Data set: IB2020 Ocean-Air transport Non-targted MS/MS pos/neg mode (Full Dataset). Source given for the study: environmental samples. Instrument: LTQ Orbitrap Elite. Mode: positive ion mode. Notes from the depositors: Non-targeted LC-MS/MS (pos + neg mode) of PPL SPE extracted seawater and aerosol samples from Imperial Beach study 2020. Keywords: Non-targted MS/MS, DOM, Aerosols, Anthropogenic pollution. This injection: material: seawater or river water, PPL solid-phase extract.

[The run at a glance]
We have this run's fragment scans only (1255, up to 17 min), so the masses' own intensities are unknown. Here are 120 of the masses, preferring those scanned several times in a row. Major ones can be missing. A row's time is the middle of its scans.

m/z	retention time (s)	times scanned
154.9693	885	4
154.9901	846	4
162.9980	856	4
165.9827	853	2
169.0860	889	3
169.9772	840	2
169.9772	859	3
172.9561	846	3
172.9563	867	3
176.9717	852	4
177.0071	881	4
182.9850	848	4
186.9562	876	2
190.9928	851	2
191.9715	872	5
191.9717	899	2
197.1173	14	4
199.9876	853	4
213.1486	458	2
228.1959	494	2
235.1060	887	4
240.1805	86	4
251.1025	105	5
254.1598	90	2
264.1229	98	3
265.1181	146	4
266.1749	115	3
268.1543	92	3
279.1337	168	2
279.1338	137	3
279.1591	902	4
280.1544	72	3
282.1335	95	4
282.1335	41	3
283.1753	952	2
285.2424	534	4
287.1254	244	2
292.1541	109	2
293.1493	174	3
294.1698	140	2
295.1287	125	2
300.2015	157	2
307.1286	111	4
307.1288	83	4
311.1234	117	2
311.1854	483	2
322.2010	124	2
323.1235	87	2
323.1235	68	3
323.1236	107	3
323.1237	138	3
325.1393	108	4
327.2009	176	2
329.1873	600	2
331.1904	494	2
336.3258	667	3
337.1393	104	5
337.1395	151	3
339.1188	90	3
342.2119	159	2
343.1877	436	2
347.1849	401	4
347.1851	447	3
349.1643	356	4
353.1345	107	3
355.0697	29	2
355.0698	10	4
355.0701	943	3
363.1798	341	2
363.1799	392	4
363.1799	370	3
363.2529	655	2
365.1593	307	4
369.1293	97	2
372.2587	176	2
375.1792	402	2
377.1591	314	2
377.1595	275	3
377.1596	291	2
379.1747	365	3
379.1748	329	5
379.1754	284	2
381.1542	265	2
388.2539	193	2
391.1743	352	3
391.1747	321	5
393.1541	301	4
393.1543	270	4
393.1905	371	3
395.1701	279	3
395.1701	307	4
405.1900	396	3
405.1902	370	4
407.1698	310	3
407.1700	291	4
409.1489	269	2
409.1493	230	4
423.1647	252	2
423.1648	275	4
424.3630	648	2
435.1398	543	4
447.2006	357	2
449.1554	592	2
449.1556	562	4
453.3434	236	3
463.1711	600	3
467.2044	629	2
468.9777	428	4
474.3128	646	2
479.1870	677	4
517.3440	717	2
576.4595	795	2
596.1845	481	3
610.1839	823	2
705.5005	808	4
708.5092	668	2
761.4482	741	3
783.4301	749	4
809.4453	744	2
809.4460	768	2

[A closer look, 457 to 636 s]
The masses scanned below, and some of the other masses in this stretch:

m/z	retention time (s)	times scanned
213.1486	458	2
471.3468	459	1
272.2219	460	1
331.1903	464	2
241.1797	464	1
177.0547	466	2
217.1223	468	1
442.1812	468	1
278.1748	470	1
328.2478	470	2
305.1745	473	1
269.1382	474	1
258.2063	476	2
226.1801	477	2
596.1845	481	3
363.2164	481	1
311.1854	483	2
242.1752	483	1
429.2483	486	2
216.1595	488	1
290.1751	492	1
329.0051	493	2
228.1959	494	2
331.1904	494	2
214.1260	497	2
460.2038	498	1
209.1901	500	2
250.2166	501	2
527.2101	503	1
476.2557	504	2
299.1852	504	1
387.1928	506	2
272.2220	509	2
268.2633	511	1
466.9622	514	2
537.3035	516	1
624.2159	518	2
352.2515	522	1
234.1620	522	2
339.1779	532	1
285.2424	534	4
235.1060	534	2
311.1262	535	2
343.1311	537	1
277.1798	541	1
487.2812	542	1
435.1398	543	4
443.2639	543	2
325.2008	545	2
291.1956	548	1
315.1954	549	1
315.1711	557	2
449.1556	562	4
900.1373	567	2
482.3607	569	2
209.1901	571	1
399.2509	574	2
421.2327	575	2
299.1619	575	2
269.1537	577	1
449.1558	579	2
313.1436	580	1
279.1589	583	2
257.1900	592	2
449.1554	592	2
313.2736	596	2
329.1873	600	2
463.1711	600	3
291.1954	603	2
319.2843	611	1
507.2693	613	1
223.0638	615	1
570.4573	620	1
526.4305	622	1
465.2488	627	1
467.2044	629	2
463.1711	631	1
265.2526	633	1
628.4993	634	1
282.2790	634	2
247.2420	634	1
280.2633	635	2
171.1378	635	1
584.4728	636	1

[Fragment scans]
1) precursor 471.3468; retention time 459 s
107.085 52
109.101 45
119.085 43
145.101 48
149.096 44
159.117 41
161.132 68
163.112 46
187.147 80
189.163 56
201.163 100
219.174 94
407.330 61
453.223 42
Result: Likely formula C30H46O4 ([M+H]+, ion C30H47O4+).
Ranked candidates for C30H46O4 [M+H]+:
Gypsogenin, CC1(C)CCC2(C(=O)O)CCC3(C)C(=CCC4C5(C)CCC(O)C(C)(C=O)C5CCC43C)C2C1, p=16%
Sculponeatic acid, CC1(C)C=C(CO)C2(C)C1CCC1(C)C2CC=C2C3C(O)C(C)(C)CCC3(C(=O)O)CCC21C, p=5%
Lantanolic acid, CC1(C)CCC2(C(=O)O)CCC3(C)C(=CCC4C56CCC(O)(OC5)C(C)(C)C6CCC43C)C2C1, p=5%
Virgatic acid, CC1(C)CCC2(C(=O)O)CCC3(C)C(=CCC4C5(C)C(=O)CC(O)C(C)(C)C5CCC43C)C2C1, p=5%
3-Oxopomolic acid, CC1CCC2(C(=O)O)CCC3(C)C(=CCC4C5(C)CCC(=O)C(C)(C)C5CCC43C)C2C1(C)O, p=4%
other, p=65%
Peak formulas, by exact mass:
m/z 407.330 C29H43O+
m/z 219.174 C15H23O+
m/z 201.163 C15H21+
m/z 189.163 C14H21+
m/z 187.147 C14H19+
m/z 163.112 C11H15O+
m/z 161.132 C12H17+
m/z 159.117 C12H15+
m/z 149.096 C10H13O+
m/z 145.101 C11H13+
m/z 119.085 C9H11+
m/z 109.101 C8H13+
m/z 107.085 C8H11+

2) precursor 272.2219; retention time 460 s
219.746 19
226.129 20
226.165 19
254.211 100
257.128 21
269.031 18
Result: Ion formula C15H30NO3+; adduct and structure open.
Peak formulas, by exact mass:
m/z 254.211 C15H28NO2+

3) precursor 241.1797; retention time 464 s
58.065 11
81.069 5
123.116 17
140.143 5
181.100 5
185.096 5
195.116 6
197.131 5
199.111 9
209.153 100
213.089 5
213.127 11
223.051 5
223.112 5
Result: Ion formula C14H25O3+; adduct and structure open.
Peak formulas, by exact mass:
m/z 209.153 C13H21O2+
m/z 123.116 C9H15+
m/z 81.069 C6H9+

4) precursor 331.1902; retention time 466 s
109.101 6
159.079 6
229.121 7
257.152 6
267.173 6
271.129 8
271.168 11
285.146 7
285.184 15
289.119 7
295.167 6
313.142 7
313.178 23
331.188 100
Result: Ion formula probably C20H27O4+.
Peak formulas, by exact mass:
m/z 331.188 precursor
m/z 313.178 C20H25O3+
m/z 295.167 C20H23O2+
m/z 285.184 C19H25O2+
m/z 271.168 C18H23O2+
m/z 267.173 C19H23O+
m/z 257.152 C17H21O2+
m/z 229.121 C15H17O2+
m/z 159.079 C11H11O+
m/z 109.101 C8H13+

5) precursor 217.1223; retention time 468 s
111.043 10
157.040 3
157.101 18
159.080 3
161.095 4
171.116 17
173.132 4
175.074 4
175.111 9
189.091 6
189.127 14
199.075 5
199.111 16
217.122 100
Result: Ion formula C14H17O2+; adduct and structure open.
Peak formulas, by exact mass:
m/z 217.122 precursor
m/z 199.111 C14H15O+
m/z 189.127 C13H17O+
m/z 189.091 C12H13O2+
m/z 175.111 C12H15O+
m/z 175.074 C11H11O2+
m/z 173.132 C13H17+
m/z 171.116 C13H15+
m/z 161.095 C11H13O+
m/z 159.080 C11H11O+
m/z 157.101 C12H13+
m/z 111.043 C6H7O2+

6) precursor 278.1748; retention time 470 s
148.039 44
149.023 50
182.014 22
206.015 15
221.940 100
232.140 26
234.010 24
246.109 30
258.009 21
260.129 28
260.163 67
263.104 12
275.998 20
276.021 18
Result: Likely formula C16H23NO3 ([M+H]+, ion C16H24NO3+).

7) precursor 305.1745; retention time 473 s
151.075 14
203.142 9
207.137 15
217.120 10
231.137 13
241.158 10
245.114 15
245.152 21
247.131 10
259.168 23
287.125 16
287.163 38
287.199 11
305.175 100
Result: Ion formula C18H25O4+; adduct and structure open.
Peak formulas, by exact mass:
m/z 305.175 precursor
m/z 287.163 C18H23O3+
m/z 259.168 C17H23O2+
m/z 247.131 C15H19O3+
m/z 245.152 C16H21O2+
m/z 241.158 C17H21O+
m/z 231.137 C15H19O2+
m/z 207.137 C13H19O2+
m/z 203.142 C14H19O+
m/z 151.075 C9H11O2+

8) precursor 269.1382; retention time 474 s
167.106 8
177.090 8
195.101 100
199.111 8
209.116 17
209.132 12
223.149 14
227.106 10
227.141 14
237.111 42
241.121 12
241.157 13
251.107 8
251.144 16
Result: Ion formula C14H21O5+; adduct and structure open.
Ranked candidates for C14H20O5 [M+H]+:
CCCc1oc(CCC(=O)OC)c(C(=O)OC)c1C, p=14%
COC(=O)CCc1oc(CCC(=O)OC)c(C)c1C, p=10%
COC(=O)CC=CCC1C(=O)CCC1CC(=O)OC, p=10%
methyl 5-[5-(3-methoxy-3-oxopropyl)furan-2-yl]pentanoate, COC(=O)CCCCc1ccc(CCC(=O)OC)o1, p=6%
other, p=60%
Peak formulas, by exact mass:
m/z 237.111 C13H17O4+
m/z 209.116 C12H17O3+
m/z 195.101 C11H15O3+
m/z 177.090 C11H13O2+
m/z 167.106 C10H15O2+

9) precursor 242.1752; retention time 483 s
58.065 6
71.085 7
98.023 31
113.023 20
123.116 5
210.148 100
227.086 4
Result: Likely formula C13H23NO3 ([M+H]+, ion C13H24NO3+).
Peak formulas, by exact mass:
m/z 210.148 C12H20NO2+
m/z 123.116 C9H15+
m/z 113.023 C5H5O3+
m/z 98.023 C4H4NO2+
m/z 71.085 C5H11+
m/z 58.065 C3H8N+

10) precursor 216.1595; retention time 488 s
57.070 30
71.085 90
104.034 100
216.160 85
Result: Likely formula C11H21NO3 ([M+H]+, ion C11H22NO3+). Likely class: Carboxylic acids and derivatives.
Peak formulas, by exact mass:
m/z 216.160 precursor
m/z 104.034 C3H6NO3+
m/z 71.085 C5H11+
m/z 57.070 C4H9+

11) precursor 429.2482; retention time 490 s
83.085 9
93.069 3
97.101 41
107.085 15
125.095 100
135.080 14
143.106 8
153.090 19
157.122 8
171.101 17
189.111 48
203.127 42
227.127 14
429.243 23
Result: Ion formula C22H37O8+; adduct and structure open.
Peak formulas, by exact mass:
m/z 429.243 precursor
m/z 227.127 C12H19O4+
m/z 203.127 C10H19O4+
m/z 189.111 C9H17O4+
m/z 171.101 C9H15O3+
m/z 157.122 C9H17O2+
m/z 153.090 C9H13O2+
m/z 143.106 C8H15O2+
m/z 135.080 C9H11O+
m/z 125.095 C8H13O+
m/z 107.085 C8H11+
m/z 97.101 C7H13+
m/z 83.085 C6H11+

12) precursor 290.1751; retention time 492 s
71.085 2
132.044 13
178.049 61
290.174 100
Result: Ion formula C17H24NO3+; adduct and structure open.
Peak formulas, by exact mass:
m/z 290.174 precursor
m/z 178.049 C9H8NO3+
m/z 132.044 C8H6NO+

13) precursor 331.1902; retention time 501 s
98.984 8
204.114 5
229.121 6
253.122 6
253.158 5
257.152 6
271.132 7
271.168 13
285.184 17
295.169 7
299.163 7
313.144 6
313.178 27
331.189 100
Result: Ion formula C20H27O4+; adduct and structure open.
Peak formulas, by exact mass:
m/z 331.189 precursor
m/z 313.178 C20H25O3+
m/z 299.163 C19H23O3+
m/z 295.169 C20H23O2+
m/z 285.184 C19H25O2+
m/z 271.168 C18H23O2+
m/z 271.132 C17H19O3+
m/z 257.152 C17H21O2+
m/z 253.158 C18H21O+
m/z 253.122 C17H17O2+
m/z 229.121 C15H17O2+
m/z 204.114 C13H16O2+•

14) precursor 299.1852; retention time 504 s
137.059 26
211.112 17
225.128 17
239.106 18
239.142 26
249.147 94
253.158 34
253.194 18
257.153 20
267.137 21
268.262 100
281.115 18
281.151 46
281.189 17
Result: Ion formula probably C16H27O5+.

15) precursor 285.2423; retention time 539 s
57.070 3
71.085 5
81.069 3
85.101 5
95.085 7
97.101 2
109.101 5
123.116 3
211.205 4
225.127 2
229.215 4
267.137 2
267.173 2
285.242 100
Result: Ion formula C17H33O3+; adduct and structure open.
Peak formulas, by exact mass:
m/z 285.242 precursor
m/z 229.215 C14H29O2+
m/z 211.205 C14H27O+
m/z 123.116 C9H15+
m/z 109.101 C8H13+
m/z 97.101 C7H13+
m/z 95.085 C7H11+
m/z 85.101 C6H13+
m/z 81.069 C6H9+
m/z 71.085 C5H11+
m/z 57.070 C4H9+

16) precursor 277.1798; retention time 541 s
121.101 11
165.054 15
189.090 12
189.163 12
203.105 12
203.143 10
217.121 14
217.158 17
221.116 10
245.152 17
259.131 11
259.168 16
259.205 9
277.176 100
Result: Ion formula C17H25O3+; adduct and structure open.
Peak formulas, by exact mass:
m/z 277.176 precursor
m/z 259.168 C17H23O2+
m/z 245.152 C16H21O2+
m/z 221.116 C13H17O3+
m/z 217.158 C15H21O+
m/z 217.121 C14H17O2+
m/z 203.143 C14H19O+
m/z 203.105 C13H15O2+
m/z 189.163 C14H21+
m/z 189.090 C12H13O2+
m/z 165.054 C9H9O3+
m/z 121.101 C9H13+

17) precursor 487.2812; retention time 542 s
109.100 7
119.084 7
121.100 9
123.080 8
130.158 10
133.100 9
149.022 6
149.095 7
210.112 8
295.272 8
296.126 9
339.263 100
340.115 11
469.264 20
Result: Low-mass fragments fit 149.095 C10H13O+, 149.022 C8H5O3+, 130.158 C8H20N+, 123.080 C8H11O+, 109.100 C8H13+. Formula: undetermined. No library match.

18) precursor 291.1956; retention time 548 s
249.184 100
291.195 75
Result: Ion formula C18H27O3+; adduct and structure open.
Peak formulas, by exact mass:
m/z 291.195 precursor
m/z 249.184 C16H25O2+

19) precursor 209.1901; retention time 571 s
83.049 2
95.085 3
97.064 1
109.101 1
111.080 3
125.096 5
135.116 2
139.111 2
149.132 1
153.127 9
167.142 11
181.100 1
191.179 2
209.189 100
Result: Ion formula C14H25O+; adduct and structure open. Likely class: Organooxygen compounds.
Peak formulas, by exact mass:
m/z 209.189 precursor
m/z 191.179 C14H23+
m/z 167.142 C11H19O+
m/z 153.127 C10H17O+
m/z 149.132 C11H17+
m/z 139.111 C9H15O+
m/z 135.116 C10H15+
m/z 125.096 C8H13O+
m/z 111.080 C7H11O+
m/z 109.101 C8H13+
m/z 97.064 C6H9O+
m/z 95.085 C7H11+
m/z 83.049 C5H7O+

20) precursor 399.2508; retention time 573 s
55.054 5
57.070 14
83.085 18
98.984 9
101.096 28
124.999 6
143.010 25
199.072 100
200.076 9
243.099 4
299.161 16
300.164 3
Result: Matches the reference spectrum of Tri(butoxyethyl)phosphate. Formula C18H39O7P, ion [M+H]+, structure CCCCOCCOP(=O)(OCCOCCCC)OCCOCCCC.
Peak formulas, by exact mass:
m/z 299.161 C12H28O6P+
m/z 243.099 C8H20O6P+
m/z 199.072 C6H16O5P+
m/z 143.010 C2H8O5P+
m/z 124.999 C2H6O4P+
m/z 101.096 C6H13O+
m/z 98.984 H4O4P+
m/z 83.085 C6H11+
m/z 57.070 C4H9+

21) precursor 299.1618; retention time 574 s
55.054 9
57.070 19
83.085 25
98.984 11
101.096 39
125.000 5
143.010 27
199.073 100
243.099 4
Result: C12H27O6P, seen as [M+H]+. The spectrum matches Bis(2-butoxyethyl) hydrogen phosphate, CCCCOCCOP(=O)(O)OCCOCCCC (MSI level 2).
Peak formulas, by exact mass:
m/z 243.099 C8H20O6P+ (piece *OCCOP(=O)(O)OCCOCCCC)
m/z 199.073 C6H16O5P+ (piece *OP(=O)(O)OCCOCCCC)
m/z 143.010 C2H8O5P+
m/z 101.096 C6H13O+ (piece *CCOCCCC)
m/z 98.984 H4O4P+
m/z 83.085 C6H11+
m/z 57.070 C4H9+ (piece *CCCC)
m/z 55.054 C4H7+

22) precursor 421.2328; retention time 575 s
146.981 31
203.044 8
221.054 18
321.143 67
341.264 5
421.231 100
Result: Appears at about the same time as scan 20, and together they fit one molecule, C18H39O7P, as [M+H]+ there and [M+Na]+ here. That would make the ion C18H39NaO7P+.
Ranked candidates for C18H39O7P [M+Na]+:
Tri(butoxyethyl)phosphate, CCCCOCCOP(=O)(OCCOCCCC)OCCOCCCC, p=17%
other, p=83%
Peak formulas, by exact mass:
m/z 421.231 precursor
m/z 341.264 C18H38NaO4+
m/z 321.143 C12H27NaO6P+
m/z 221.054 C6H15NaO5P+
m/z 203.044 C6H13NaO4P+
m/z 146.981 C2H5NaO4P+

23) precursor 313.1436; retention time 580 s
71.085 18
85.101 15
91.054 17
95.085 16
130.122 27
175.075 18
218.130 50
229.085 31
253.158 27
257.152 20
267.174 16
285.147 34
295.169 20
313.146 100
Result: Ion formula C19H21O4+; adduct and structure open.
Peak formulas, by exact mass:
m/z 313.146 precursor
m/z 285.147 C18H21O3+
m/z 257.152 C17H21O2+
m/z 229.085 C14H13O3+
m/z 218.130 C14H18O2+•
m/z 175.075 C11H11O2+
m/z 95.085 C7H11+
m/z 91.054 C7H7+
m/z 85.101 C6H13+
m/z 71.085 C5H11+

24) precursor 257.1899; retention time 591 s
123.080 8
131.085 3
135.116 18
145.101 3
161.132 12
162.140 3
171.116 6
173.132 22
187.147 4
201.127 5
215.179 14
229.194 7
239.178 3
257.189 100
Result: Ion formula C18H25O+; adduct and structure open.
Peak formulas, by exact mass:
m/z 257.189 precursor
m/z 239.178 C18H23+
m/z 229.194 C17H25+
m/z 215.179 C16H23+
m/z 201.127 C14H17O+
m/z 187.147 C14H19+
m/z 173.132 C13H17+
m/z 171.116 C13H15+
m/z 162.140 C12H18+•
m/z 161.132 C12H17+
m/z 145.101 C11H13+
m/z 135.116 C10H15+
m/z 131.085 C10H11+
m/z 123.080 C8H11O+

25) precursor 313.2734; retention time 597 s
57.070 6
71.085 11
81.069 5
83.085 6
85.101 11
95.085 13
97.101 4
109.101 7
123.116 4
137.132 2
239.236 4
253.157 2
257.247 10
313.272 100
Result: Ion formula C19H37O3+; adduct and structure open. Likely class: Glycerolipids.
Peak formulas, by exact mass:
m/z 313.272 precursor
m/z 257.247 C16H33O2+
m/z 239.236 C16H31O+
m/z 137.132 C10H17+
m/z 123.116 C9H15+
m/z 109.101 C8H13+
m/z 97.101 C7H13+
m/z 95.085 C7H11+
m/z 85.101 C6H13+
m/z 83.085 C6H11+
m/z 81.069 C6H9+
m/z 71.085 C5H11+
m/z 57.070 C4H9+

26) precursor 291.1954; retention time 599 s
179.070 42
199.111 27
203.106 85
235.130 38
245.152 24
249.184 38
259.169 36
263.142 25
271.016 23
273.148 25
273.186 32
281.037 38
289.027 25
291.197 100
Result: Ion formula C18H27O3+; adduct and structure open.
Peak formulas, by exact mass:
m/z 291.197 precursor
m/z 259.169 C17H23O2+
m/z 249.184 C16H25O2+
m/z 245.152 C16H21O2+
m/z 203.106 C13H15O2+
m/z 179.070 C10H11O3+

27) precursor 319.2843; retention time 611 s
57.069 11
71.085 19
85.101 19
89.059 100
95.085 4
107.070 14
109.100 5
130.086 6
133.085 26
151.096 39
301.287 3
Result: C18H38O4, seen as [M+H]+. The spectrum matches Triethylene Glycol Monododecyl Ether, CCCCCCCCCCCCOCCOCCOCCO (MSI level 2). Branching and double-bond position are not determined by this spectrum.
Peak formulas, by exact mass:
m/z 151.096 C6H15O4+
m/z 107.070 C4H11O3+
m/z 85.101 C6H13+
m/z 71.085 C5H11+
m/z 57.069 C4H9+

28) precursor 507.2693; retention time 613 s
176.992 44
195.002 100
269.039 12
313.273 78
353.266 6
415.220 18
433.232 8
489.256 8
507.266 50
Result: Lipid LPG 16:0 (C22H45O9P, [M+Na]+); chains and positions are not fixed.
Peak formulas, by exact mass:
m/z 507.266 precursor
m/z 489.256 C22H43NaO8P+
m/z 433.232 C19H39NaO7P+
m/z 415.220 C19H37NaO6P+
m/z 353.266 C21H37O4+
m/z 313.273 C19H37O3+
m/z 269.039 C6H15NaO8P+
m/z 195.002 C3H9NaO6P+
m/z 176.992 C3H7NaO5P+

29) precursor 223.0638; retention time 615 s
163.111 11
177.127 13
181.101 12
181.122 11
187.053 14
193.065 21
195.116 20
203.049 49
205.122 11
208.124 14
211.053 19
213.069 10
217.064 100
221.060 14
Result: Formula: undetermined. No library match.

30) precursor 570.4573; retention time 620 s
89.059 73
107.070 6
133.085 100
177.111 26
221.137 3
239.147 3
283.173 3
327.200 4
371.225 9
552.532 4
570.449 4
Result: Likely formula C29H60O9 ([M+NH4]+, ion C29H64NO9+). Likely class: Organooxygen compounds.
Ranked candidates for C29H60O9 [M+NH4]+:
CCCCCCCCCCCC(C)OCCOCCOCCOCCOCCOCCOCCOCCO, p=26%
CCCCCCCCCCCCCOCCOCCOCCOCCOCCOCCOCCOCCO, p=14%
CCCCCCCCCCC(CC)OCCOCCOCCOCCOCCOCCOCCOCCO (in silico), p=4%
CCCCCCC(CCCCCC)OCCOCCOCCOCCOCCOCCOCCOCCO (in silico), p=3%
other, p=53%
Peak formulas, by exact mass:
m/z 570.449 precursor
m/z 371.225 C16H35O9+
m/z 327.200 C14H31O8+
m/z 177.111 C8H17O4+
m/z 133.085 C6H13O3+
m/z 107.070 C4H11O3+
m/z 89.059 C4H9O2+

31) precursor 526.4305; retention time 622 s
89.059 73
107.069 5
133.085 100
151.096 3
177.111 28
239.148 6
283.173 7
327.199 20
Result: Likely formula C27H56O8 ([M+NH4]+, ion C27H60NO8+). Likely class: Organooxygen compounds.
Ranked candidates for C27H56O8 [M+NH4]+:
CCCCCCCCCCCCCOCCOCCOCCOCCOCCOCCOCCO, p=19%
CCCCCCCCCCCC(C)OCCOCCOCCOCCOCCOCCOCCO (in silico), p=10%
other, p=71%
Peak formulas, by exact mass:
m/z 327.199 C14H31O8+
m/z 283.173 C12H27O7+
m/z 239.148 C10H23O6+
m/z 107.069 C4H11O3+

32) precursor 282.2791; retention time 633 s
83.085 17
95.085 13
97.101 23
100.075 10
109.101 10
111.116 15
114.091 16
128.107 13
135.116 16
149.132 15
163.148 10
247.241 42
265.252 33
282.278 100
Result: A weak lead: FA 18:1 amide, C18H35NO, [M+H]+.
Peak formulas, by exact mass:
m/z 282.278 precursor
m/z 265.252 C18H33O+
m/z 247.241 C18H31+
m/z 149.132 C11H17+
m/z 135.116 C10H15+
m/z 128.107 C7H14NO+
m/z 114.091 C6H12NO+
m/z 111.116 C8H15+
m/z 109.101 C8H13+
m/z 100.075 C5H10NO+
m/z 97.101 C7H13+
m/z 95.085 C7H11+
m/z 83.085 C6H11+

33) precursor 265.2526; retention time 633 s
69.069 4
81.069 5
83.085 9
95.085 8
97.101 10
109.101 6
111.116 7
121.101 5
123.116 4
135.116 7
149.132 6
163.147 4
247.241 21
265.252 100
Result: Elutes with scan 32, and the two masses fit one molecule, C18H35NO, as [M+H]+ there and [M+H-NH3]+ here. The ion is then C18H33O+.
Peak formulas, by exact mass:
m/z 265.252 precursor
m/z 247.241 C18H31+
m/z 163.147 C12H19+
m/z 149.132 C11H17+
m/z 135.116 C10H15+
m/z 123.116 C9H15+
m/z 121.101 C9H13+
m/z 111.116 C8H15+
m/z 109.101 C8H13+
m/z 97.101 C7H13+
m/z 95.085 C7H11+
m/z 83.085 C6H11+
m/z 81.069 C6H9+
m/z 69.069 C5H9+

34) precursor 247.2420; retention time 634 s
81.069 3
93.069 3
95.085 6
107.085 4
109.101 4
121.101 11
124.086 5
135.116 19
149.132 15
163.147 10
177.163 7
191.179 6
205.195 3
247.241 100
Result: Ion formula C18H31+; adduct and structure open. Possibly formed in the source.
Peak formulas, by exact mass:
m/z 247.241 precursor
m/z 205.195 C15H25+
m/z 191.179 C14H23+
m/z 177.163 C13H21+
m/z 163.147 C12H19+
m/z 149.132 C11H17+
m/z 135.116 C10H15+
m/z 121.101 C9H13+
m/z 109.101 C8H13+
m/z 107.085 C8H11+
m/z 95.085 C7H11+
m/z 93.069 C7H9+
m/z 81.069 C6H9+

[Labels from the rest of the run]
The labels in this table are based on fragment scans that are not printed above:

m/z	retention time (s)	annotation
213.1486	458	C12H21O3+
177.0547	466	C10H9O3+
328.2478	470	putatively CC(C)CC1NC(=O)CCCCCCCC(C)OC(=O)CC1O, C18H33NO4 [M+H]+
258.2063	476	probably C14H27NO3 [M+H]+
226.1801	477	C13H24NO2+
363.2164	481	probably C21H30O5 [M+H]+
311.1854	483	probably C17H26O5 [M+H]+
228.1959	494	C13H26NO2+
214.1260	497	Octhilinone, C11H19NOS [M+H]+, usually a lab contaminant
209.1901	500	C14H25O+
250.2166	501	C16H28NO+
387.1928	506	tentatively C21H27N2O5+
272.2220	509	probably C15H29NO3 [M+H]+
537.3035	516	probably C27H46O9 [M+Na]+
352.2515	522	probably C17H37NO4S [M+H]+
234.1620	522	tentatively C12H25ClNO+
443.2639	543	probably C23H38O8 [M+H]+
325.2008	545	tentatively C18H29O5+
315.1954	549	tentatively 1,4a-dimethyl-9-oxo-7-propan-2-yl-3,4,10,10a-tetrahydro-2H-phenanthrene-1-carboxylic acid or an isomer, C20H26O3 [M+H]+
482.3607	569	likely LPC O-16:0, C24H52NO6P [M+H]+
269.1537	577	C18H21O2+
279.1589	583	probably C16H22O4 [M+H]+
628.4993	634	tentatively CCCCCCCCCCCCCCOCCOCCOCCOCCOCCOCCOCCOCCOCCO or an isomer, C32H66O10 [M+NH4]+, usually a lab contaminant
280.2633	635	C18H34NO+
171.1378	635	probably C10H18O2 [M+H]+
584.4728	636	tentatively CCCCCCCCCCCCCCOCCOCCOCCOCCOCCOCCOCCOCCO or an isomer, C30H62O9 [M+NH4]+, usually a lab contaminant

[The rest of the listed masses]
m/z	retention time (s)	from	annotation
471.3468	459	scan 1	probably C30H46O4 [M+H]+
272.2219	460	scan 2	C15H30NO3+
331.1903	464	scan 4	tentatively C20H27O4+
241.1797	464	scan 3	C14H25O3+
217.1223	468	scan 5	C14H17O2+
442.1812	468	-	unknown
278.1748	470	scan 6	probably C16H23NO3 [M+H]+
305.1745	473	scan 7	C18H25O4+
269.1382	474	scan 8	C14H21O5+
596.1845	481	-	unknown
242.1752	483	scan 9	probably C13H23NO3 [M+H]+
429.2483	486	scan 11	C22H37O8+
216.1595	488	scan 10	probably C11H21NO3 [M+H]+
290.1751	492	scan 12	C17H24NO3+
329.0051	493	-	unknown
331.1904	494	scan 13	C20H27O4+
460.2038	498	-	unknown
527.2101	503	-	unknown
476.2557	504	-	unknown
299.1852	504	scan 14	tentatively C16H27O5+
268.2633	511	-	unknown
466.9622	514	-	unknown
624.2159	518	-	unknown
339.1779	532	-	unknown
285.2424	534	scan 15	C17H33O3+
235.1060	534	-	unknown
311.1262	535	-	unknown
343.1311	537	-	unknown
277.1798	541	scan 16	C17H25O3+
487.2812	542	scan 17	unknown
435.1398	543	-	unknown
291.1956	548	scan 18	C18H27O3+
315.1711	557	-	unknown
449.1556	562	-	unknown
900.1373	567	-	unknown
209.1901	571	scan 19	C14H25O+
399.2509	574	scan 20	putatively Tri(butoxyethyl)phosphate, C18H39O7P [M+H]+, usually a lab contaminant
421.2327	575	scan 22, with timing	probably [M+Na]+ of the molecule that gives 399.2509 (putatively Tri(butoxyethyl)phosphate), usually a lab contaminant
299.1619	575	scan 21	putatively Bis(2-butoxyethyl) hydrogen phosphate, C12H27O6P [M+H]+, usually a lab contaminant
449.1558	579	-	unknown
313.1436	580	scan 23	C19H21O4+
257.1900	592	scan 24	C18H25O+
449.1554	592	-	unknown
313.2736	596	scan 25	C19H37O3+
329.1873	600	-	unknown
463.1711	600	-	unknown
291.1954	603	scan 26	C18H27O3+
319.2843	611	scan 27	putatively Triethylene Glycol Monododecyl Ether or an isomer, C18H38O4 [M+H]+, usually a lab contaminant
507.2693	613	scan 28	LPG 16:0, C22H45O9P [M+Na]+
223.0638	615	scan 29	unknown
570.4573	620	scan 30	probably C29H60O9 [M+NH4]+
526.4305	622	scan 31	probably C27H56O8 [M+NH4]+
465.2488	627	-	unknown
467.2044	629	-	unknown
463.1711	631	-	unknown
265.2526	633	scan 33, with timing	probably [M+H-NH3]+ of the molecule that gives 282.2790 (tentatively FA 18:1 amide), usually a lab contaminant
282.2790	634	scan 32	tentatively FA 18:1 amide, C18H35NO [M+H]+, usually a lab contaminant
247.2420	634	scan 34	C18H31+

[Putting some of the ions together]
- At 574 s, 2 masses probably come from one molecule, putatively Tri(butoxyethyl)phosphate (C18H39O7P), usually a lab contaminant: 399.2509 [M+H]+ and 421.2327 [M+Na]+.
- At 634 s, 2 masses probably come from one molecule, tentatively FA 18:1 amide (C18H35NO), usually a lab contaminant: 282.2790 [M+H]+ and 265.2526 [M+H-NH3]+.